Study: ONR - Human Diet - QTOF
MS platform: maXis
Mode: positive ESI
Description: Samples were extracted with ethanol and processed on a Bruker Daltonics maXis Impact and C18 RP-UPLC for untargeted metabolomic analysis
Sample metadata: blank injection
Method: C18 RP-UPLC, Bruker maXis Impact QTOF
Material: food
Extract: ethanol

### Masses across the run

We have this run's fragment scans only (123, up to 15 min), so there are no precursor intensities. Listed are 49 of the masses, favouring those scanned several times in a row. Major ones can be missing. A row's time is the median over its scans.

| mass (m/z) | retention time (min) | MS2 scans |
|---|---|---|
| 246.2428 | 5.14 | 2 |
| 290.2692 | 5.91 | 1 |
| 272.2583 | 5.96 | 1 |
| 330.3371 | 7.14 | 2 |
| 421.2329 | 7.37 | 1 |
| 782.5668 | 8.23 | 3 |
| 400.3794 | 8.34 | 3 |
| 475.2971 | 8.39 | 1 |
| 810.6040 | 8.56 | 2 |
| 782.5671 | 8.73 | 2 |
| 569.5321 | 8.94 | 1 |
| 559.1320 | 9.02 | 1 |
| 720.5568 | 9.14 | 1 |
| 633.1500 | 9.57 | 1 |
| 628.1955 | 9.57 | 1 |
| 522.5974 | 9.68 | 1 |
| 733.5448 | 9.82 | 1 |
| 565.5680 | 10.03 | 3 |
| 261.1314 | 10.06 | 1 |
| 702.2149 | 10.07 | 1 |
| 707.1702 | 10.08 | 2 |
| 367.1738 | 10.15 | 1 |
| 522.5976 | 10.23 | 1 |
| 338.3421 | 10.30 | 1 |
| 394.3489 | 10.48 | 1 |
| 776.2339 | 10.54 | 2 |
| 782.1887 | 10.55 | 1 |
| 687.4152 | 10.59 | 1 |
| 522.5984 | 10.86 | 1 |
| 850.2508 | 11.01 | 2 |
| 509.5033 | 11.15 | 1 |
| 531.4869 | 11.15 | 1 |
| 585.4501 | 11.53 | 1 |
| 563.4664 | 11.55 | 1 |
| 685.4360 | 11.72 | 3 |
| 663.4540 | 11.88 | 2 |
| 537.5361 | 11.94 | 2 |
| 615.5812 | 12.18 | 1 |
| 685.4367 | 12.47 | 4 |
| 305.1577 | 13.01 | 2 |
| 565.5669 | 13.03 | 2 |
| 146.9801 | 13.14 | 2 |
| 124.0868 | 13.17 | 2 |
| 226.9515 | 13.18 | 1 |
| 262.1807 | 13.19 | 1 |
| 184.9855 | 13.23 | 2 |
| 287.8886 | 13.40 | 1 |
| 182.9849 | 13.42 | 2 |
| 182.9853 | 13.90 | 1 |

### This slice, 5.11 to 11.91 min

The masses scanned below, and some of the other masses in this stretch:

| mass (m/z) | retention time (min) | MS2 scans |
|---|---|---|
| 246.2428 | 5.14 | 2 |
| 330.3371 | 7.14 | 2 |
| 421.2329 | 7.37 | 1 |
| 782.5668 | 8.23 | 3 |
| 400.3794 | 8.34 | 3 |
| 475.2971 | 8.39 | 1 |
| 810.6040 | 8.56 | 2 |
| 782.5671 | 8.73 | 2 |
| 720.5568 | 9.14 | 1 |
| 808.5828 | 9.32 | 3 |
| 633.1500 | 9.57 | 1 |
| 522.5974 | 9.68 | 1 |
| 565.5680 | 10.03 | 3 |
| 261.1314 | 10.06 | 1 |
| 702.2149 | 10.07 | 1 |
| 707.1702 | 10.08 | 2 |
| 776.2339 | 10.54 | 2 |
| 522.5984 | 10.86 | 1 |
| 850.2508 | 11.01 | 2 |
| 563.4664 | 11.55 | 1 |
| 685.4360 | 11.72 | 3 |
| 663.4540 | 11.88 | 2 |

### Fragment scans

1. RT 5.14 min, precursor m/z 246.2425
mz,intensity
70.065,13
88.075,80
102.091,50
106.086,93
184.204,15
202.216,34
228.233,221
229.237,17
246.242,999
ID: Composition C14H32NO2+; not identified further. Confidence 1.00. Likely class: Fatty Acyls.
Peak assignments: 202.216 C12H28NO+; 228.233 C14H30NO+; 246.242 precursor

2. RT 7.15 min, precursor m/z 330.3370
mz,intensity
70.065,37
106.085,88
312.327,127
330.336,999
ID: Composition C20H44NO2+; not identified further. Confidence 0.99.
Peak assignments: 70.065 C4H8N+; 312.327 C20H42NO+; 330.336 precursor
Chance of each structure: Methyl nonadecanoate, CCCCCCCCCCCCCCCCCCC(=O)OC as [M+NH4]+: 4%; ethyl stearate, CCCCCCCCCCCCCCCCCC(=O)OCC as [M+NH4]+: 4%; 1-amino-3,7,11,15-tetramethylhexadecane-2,3-diol, CC(C)CCCC(C)CCCC(C)CCCC(C)(O)C(O)CN as [M+H]+: 3%; something else: 89%

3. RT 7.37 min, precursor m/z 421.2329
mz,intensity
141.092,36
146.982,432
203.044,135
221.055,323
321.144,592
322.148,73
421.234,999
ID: Ion C18H39NaO7P+, likely [M+Na]+ of C18H39O7P; structure open. Confidence 1.00. Likely class: Organic phosphoric acids and derivatives.
Peak assignments: 141.092 C8H13O2+; 146.982 C2H5NaO4P+; 203.044 C6H13NaO4P+; 221.055 C6H15NaO5P+; 321.144 C12H27NaO6P+; 421.234 precursor
Chance of each structure for C18H39O7P [M+Na]+: Tri(butoxyethyl)phosphate, CCCCOCCOP(=O)(OCCOCCCC)OCCOCCCC: 17%; something else: 83%

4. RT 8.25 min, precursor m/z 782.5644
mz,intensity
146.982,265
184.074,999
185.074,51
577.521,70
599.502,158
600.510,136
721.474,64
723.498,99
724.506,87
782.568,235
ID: Composition C42H82NNaO8P+; not identified further. Confidence 0.97. Likely class: Glycerophospholipids.
Peak assignments: 146.982 C2H5NaO4P+; 577.521 C37H69O4+; 782.568 precursor

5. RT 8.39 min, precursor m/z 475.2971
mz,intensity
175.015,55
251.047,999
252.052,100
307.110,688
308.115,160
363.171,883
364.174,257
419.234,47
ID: Ion C28H44O4P+, likely [M+H]+ of C28H43O4P; structure open. Confidence 0.90. Likely class: Organic phosphoric acids and derivatives.
Peak assignments: 175.015 C6H8O4P+; 251.047 C12H12O4P+; 307.110 C16H20O4P+; 363.171 C20H28O4P+; 419.234 C24H36O4P+

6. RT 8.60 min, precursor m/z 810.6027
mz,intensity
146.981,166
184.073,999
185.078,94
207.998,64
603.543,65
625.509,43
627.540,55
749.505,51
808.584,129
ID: Ion C46H85NO8P+, likely [M+H]+ of C46H84NO8P; structure open. Confidence 0.94. Likely class: Glycerophospholipids.
Peak assignments: 184.073 C5H15NO4P+

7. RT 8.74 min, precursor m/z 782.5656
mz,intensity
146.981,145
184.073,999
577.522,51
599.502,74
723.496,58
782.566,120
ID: Composition C42H82NNaO8P+; not identified further. Confidence 0.97. Likely class: Glycerophospholipids.
Peak assignments: 146.981 C2H5NaO4P+; 723.496 C39H73NaO8P+; 782.566 precursor

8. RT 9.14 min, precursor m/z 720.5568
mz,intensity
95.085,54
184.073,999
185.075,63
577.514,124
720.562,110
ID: [M+H]+ of PC 31:0, C39H78NO8P. Confidence 0.97.
Peak assignments: 95.085 C7H11+; 184.073 C5H15NO4P+; 720.562 precursor

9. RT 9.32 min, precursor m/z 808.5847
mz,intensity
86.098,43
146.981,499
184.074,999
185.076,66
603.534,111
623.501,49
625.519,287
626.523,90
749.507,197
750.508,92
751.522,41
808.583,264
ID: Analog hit: PC 36:1 | [M+Na]+ | delta -2.0157 | -H2. Formula C44H84NO8P, [M+Na]+. The scaffold is a hypothesis.
Peak assignments: 146.981 C2H5NaO4P+; 749.507 C41H75NaO8P+; 751.522 C41H77NaO8P+; 808.583 precursor

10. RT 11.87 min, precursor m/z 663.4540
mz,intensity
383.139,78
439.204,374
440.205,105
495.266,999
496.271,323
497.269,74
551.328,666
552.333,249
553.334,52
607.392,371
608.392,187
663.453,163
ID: Neutral formula C42H63O4P ([M+H]+); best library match Tris(2,4-di-tert-butylphenyl)phosphate, SMILES CC(C)(C)c1ccc(OP(=O)(Oc2ccc(C(C)(C)C)cc2C(C)(C)C)Oc2ccc(C(C)(C)C)cc2C(C)(C)C)c(C(C)(C)C)c1. Compound class: Organic acids and derivatives / Organic phosphoric acids and derivatives.
Peak assignments: 439.204 C26H32O4P+; 495.266 C30H40O4P+; 551.328 C34H48O4P+; 607.392 C38H56O4P+; 663.453 precursor

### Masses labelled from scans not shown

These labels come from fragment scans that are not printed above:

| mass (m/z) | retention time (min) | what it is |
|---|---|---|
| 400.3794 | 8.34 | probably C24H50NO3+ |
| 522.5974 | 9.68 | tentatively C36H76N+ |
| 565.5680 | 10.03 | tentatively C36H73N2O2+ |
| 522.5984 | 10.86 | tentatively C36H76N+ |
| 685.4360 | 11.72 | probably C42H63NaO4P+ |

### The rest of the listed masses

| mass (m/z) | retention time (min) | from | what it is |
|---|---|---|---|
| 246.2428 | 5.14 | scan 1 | C14H32NO2+ |
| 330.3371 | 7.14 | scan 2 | C20H44NO2+ |
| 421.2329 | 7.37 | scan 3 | probably C18H39O7P [M+Na]+ |
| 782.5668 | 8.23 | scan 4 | C42H82NNaO8P+ |
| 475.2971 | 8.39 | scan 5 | probably C28H43O4P [M+H]+ |
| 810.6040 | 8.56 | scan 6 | probably C46H84NO8P [M+H]+ |
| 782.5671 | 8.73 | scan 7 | C42H82NNaO8P+ |
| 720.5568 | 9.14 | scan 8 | PC 31:0, C39H78NO8P [M+H]+ |
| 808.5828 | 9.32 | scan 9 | probably C44H84NO8P [M+Na]+ |
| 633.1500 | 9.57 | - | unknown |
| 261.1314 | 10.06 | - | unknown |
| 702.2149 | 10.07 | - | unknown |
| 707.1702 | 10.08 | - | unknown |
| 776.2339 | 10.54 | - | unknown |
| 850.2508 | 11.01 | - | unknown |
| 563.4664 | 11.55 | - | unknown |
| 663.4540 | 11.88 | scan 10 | putatively Tris(2,4-di-tert-butylphenyl)phosphate, C42H63O4P [M+H]+, usually a lab contaminant |